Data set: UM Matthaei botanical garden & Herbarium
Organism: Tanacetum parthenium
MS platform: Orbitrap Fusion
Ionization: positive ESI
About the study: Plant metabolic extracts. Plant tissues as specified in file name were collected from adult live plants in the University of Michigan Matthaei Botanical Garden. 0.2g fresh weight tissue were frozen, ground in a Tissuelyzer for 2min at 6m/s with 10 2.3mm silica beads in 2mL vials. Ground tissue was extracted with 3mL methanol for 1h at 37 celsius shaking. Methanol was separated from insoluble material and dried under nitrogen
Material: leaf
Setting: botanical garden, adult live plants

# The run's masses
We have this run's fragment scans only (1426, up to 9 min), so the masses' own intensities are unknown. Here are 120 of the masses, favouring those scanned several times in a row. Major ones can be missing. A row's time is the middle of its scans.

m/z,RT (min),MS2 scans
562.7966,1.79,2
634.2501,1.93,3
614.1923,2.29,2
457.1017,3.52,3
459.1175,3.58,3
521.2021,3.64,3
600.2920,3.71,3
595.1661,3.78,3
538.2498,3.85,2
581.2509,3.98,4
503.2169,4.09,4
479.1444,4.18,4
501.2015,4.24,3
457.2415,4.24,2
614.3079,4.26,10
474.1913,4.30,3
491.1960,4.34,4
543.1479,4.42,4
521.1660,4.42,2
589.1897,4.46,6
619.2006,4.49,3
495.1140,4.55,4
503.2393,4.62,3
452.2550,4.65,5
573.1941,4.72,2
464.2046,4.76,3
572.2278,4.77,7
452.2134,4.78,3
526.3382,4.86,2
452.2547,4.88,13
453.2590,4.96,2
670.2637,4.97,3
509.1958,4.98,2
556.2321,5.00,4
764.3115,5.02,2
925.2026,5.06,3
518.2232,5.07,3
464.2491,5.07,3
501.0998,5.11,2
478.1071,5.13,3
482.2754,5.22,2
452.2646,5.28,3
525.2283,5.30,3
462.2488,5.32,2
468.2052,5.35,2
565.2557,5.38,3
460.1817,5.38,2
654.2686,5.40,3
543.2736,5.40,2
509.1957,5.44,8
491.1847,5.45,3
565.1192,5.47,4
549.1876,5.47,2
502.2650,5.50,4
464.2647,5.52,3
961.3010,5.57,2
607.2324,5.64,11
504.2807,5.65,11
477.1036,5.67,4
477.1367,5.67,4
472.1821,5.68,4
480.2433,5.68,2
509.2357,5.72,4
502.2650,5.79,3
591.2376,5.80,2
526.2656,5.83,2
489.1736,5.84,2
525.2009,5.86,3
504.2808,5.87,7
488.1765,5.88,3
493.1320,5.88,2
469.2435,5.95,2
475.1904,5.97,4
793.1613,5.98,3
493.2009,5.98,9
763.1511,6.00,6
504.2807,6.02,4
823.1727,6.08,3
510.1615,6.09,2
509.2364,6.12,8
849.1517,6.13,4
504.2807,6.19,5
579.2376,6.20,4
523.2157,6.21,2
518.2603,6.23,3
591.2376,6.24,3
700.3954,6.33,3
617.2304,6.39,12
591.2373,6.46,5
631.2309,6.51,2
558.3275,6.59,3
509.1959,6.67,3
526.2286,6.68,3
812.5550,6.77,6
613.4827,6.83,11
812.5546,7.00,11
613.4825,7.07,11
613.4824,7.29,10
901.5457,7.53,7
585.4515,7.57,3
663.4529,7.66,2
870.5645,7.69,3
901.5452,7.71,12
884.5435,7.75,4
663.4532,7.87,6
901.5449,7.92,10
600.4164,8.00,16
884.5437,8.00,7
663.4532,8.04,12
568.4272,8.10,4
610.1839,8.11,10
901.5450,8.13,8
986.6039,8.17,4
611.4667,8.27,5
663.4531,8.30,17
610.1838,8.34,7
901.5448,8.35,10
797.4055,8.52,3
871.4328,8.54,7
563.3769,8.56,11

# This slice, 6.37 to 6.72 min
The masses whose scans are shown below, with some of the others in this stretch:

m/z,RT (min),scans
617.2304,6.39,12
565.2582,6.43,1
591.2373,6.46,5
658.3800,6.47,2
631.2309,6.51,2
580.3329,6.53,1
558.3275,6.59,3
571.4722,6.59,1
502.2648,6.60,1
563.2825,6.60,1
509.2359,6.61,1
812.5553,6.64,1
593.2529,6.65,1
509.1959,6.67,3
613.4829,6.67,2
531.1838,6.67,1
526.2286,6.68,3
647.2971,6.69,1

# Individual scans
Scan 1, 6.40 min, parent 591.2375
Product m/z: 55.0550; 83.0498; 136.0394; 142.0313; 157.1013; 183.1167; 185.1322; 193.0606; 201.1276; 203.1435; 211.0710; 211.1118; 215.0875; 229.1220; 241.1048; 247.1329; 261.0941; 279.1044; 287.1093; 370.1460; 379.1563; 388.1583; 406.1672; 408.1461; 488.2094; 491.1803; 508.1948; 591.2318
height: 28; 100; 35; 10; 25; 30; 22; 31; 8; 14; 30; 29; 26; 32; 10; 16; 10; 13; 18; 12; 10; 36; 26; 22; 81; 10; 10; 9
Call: Mass differences fit C8H13NO5 to 388.1583. Small ions: 157.1013 C12H13+, 83.0498 C5H7O+, 55.0550 C4H7+. Candidate ion formulas, none certain: C29H39N2O9S+, score 0.12.

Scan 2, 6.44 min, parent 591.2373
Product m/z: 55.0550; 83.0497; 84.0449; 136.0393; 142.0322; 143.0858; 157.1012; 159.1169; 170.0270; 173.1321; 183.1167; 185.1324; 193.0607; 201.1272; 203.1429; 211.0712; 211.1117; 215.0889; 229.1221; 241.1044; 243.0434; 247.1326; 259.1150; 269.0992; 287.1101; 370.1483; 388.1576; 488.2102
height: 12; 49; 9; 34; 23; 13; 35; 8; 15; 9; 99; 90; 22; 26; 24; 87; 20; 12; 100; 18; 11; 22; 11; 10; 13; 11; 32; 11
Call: Mass differences fit C8H13NO5 to 388.1576. Small ions: 157.1012 C12H13+, 143.0858 C11H11+, 84.0449 C4H6NO+, 83.0497 C5H7O+, 55.0550 C4H7+. Candidate ion formulas, none certain: C29H39N2O9S+, score 0.13.

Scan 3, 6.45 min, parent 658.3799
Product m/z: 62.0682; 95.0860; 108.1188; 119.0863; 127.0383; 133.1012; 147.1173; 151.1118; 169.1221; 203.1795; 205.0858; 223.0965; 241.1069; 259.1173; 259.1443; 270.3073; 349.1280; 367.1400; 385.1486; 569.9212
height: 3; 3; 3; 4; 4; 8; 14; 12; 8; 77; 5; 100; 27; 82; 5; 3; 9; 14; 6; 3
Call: Candidate ion formulas, none certain: C33H56NO12+, score 0.57. Top candidate: [M+NH4]+ of C33H52O12. Assuming C33H56NO12+: fragment formulas: 367.1400 C18H23O8+, 259.1173 C12H19O6+, 241.1069 C12H17O5+, 223.0965 C12H15O4+, 203.1795 C15H23+, 147.1173 C11H15+.

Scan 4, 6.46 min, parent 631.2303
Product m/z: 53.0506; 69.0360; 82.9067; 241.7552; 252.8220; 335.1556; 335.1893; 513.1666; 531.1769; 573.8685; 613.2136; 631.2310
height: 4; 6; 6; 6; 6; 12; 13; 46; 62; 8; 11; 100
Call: Candidate ion formulas, none certain: C34H35N2O10+, score 0.16.

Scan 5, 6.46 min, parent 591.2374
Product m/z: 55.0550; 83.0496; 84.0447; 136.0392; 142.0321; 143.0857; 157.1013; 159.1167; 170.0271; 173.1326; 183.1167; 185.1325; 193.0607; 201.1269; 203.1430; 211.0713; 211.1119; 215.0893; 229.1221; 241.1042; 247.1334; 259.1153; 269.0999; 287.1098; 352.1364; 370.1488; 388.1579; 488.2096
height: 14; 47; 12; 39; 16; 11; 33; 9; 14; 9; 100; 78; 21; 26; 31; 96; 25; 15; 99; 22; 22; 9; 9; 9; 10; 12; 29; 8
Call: Mass differences fit C8H13NO5 to 388.1579. Small ions: 157.1013 C12H13+, 143.0857 C11H11+, 84.0447 C4H6NO+, 83.0496 C5H7O+, 55.0550 C4H7+. Candidate ion formulas, none certain: C29H39N2O9S+, score 0.13.

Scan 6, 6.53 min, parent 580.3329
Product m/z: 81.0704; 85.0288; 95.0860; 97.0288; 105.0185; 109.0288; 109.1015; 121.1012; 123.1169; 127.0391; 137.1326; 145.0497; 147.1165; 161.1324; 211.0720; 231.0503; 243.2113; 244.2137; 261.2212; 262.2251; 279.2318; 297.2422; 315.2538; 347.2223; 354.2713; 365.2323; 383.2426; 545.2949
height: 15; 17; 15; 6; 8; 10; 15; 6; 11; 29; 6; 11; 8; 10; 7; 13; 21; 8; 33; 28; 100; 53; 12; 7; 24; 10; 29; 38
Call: Mass differences fit H2O + NH3 to 545.2949. Ion formula probably C27H50NO12+. Confidence 0.63.

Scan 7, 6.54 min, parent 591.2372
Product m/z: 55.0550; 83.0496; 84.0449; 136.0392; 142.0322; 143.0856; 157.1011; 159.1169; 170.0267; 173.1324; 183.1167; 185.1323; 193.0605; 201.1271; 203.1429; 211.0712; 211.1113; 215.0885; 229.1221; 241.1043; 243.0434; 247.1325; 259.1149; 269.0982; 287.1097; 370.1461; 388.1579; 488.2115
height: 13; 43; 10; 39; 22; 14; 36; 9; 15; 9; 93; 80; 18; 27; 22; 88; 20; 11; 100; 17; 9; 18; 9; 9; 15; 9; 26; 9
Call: Mass differences fit C8H13NO5 to 388.1579. Small ions: 157.1011 C12H13+, 143.0856 C11H11+, 84.0449 C4H6NO+, 83.0496 C5H7O+, 55.0550 C4H7+. Candidate ion formulas, none certain: C29H39N2O9S+, score 0.13.

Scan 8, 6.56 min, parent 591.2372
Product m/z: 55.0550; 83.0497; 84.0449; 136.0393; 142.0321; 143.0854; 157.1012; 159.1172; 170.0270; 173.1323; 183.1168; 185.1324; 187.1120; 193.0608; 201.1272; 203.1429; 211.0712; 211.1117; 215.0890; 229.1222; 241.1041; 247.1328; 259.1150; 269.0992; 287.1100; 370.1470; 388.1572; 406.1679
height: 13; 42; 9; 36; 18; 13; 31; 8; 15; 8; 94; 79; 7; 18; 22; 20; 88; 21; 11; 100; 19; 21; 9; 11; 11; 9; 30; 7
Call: Mass differences fit C8H13NO5 to 388.1572. Small ions: 157.1012 C12H13+, 143.0854 C11H11+, 84.0449 C4H6NO+, 83.0497 C5H7O+, 55.0550 C4H7+. Candidate ion formulas, none certain: C29H39N2O9S+, score 0.13.

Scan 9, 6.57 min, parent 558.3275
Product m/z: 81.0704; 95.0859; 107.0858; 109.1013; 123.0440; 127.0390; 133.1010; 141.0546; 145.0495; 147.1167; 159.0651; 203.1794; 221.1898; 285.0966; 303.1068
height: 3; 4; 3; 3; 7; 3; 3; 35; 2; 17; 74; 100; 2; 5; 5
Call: Likely formula C28H44O10 ([M+NH4]+, ion C28H48NO10+). Confidence 0.95.

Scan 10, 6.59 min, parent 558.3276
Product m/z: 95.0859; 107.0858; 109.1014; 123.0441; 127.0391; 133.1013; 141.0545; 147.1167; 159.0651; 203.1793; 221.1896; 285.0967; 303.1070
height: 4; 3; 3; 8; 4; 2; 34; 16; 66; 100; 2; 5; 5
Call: Likely formula C28H44O10 ([M+NH4]+, ion C28H48NO10+). Confidence 0.95.

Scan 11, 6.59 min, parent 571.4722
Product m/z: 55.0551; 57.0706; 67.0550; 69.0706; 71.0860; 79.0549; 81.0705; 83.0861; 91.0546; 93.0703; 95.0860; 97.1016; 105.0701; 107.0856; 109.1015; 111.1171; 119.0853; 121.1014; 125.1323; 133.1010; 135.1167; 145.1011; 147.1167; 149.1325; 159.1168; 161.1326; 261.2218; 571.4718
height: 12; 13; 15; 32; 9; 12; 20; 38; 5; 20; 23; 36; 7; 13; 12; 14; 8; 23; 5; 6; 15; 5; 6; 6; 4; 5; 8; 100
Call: The ion is C37H63O4+. Confidence 0.99. Class: Glycerolipids.

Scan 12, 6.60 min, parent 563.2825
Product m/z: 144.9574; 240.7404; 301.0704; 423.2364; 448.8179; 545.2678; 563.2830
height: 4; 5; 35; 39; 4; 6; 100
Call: Appears at about the same time as scan 9, and the two masses fit one molecule, C28H44O10, as [M+NH4]+ there and [M+Na]+ here. So this ion is probably C28H44NaO10+.

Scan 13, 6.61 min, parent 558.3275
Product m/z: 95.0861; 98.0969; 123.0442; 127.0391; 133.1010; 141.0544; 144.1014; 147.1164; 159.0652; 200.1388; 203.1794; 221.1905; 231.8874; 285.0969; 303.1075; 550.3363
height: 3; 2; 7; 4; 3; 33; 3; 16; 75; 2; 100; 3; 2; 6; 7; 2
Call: Likely formula C28H44O10 ([M+NH4]+, ion C28H48NO10+). Confidence 0.95.

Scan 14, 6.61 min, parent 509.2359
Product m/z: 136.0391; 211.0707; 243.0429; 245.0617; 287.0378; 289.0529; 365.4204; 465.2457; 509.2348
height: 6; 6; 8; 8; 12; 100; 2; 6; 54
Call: Peaks explained: 465.2457 C23H38NaO8+, 289.0529 C9H14NaO9+, 287.0378 C9H12NaO9+. Likely formula C24H38O10 ([M+Na]+, ion C24H38NaO10+). Confidence 0.97.

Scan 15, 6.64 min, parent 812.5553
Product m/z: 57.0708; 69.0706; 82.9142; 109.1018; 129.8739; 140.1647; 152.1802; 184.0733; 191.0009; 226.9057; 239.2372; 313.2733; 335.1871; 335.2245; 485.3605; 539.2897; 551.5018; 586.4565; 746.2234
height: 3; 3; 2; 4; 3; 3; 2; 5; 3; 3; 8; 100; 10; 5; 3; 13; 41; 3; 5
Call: The fragments point to sulfoquinovosyldiacylglycerol: SQDG 16:0_16:0, C41H78O12S, [M+NH4]+. Branching and the place of the chain on the backbone are not determined.

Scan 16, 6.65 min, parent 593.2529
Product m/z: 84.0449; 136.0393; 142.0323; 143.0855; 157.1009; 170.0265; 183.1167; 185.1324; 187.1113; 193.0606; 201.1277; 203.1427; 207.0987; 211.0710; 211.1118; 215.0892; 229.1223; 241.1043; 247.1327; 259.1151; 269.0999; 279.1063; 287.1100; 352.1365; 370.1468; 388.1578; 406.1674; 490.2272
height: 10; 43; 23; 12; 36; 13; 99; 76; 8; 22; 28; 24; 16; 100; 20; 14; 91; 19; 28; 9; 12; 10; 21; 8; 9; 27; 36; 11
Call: Small ions: 157.1009 C12H13+, 143.0855 C11H11+, 84.0449 C4H6NO+.

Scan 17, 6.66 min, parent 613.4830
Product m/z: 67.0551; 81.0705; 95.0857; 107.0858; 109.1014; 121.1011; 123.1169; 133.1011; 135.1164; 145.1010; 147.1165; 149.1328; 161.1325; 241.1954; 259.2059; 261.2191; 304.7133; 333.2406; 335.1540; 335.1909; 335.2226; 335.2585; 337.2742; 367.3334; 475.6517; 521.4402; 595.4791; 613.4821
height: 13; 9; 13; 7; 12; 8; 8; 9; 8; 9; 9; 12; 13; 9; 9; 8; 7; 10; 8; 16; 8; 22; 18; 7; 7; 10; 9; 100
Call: Likely formula C39H64O5 ([M+H]+, ion C39H65O5+). Confidence 0.84. Class: Glycerolipids.

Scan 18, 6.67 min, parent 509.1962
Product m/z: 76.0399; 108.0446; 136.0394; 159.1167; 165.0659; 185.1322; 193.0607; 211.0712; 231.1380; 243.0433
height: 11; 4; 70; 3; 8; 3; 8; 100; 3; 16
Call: Ion formula probably C24H33N2O8S+. Confidence 0.53.

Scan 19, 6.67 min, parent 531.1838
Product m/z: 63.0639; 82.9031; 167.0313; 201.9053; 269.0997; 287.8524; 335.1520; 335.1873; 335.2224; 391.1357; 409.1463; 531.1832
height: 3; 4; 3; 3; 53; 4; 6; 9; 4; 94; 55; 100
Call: The ion is C25H32NaO11+. Confidence 0.98.

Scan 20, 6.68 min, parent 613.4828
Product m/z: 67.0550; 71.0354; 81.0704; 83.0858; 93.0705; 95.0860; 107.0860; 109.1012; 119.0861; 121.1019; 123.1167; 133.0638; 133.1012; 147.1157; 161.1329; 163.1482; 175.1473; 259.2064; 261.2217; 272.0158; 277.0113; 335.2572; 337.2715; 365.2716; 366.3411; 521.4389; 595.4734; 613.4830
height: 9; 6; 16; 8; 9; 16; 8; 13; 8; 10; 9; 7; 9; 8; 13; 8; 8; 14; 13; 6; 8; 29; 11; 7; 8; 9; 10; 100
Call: Mass differences fit H2O to 595.4734. Ion formula probably C39H65O5+.

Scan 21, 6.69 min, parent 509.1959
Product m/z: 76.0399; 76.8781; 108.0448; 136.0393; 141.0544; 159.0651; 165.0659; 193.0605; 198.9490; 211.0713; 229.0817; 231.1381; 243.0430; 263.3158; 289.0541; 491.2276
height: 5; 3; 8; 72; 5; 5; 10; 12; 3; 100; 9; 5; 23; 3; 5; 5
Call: Ion formula probably C24H33N2O8S+. Confidence 0.53.

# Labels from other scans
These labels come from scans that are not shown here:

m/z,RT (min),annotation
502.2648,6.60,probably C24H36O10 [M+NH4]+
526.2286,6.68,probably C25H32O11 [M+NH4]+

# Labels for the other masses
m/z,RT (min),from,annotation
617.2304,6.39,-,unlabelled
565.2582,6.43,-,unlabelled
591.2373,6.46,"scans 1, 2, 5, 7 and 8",unlabelled
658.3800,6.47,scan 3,unlabelled
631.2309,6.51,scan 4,unlabelled
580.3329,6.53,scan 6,tentatively C27H50NO12+
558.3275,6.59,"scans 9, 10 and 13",probably C28H44O10 [M+NH4]+
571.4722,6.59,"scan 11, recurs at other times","C37H63O4+ (perhaps background, or a peak's tail)"
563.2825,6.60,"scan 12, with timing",probably [M+Na]+ of the molecule that gives 558.3275 (C28H44O10)
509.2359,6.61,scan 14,probably C24H38O10 [M+Na]+
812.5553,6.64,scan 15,"SQDG 16:0_16:0, C41H78O12S [M+NH4]+"
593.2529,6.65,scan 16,unlabelled
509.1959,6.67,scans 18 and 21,tentatively C24H33N2O8S+
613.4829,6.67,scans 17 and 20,probably C39H64O5 [M+H]+
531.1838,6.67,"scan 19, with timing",probably [M+Na]+ of the molecule that gives 526.2286 (C25H32O11)
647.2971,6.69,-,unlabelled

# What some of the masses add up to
- At 6.59 min, 2 masses probably come from one molecule, C28H44O10: 558.3275 [M+NH4]+ and 563.2825 [M+Na]+.
- At 6.68 min, 2 masses probably come from one molecule, C25H32O11: 526.2286 [M+NH4]+ and 531.1838 [M+Na]+.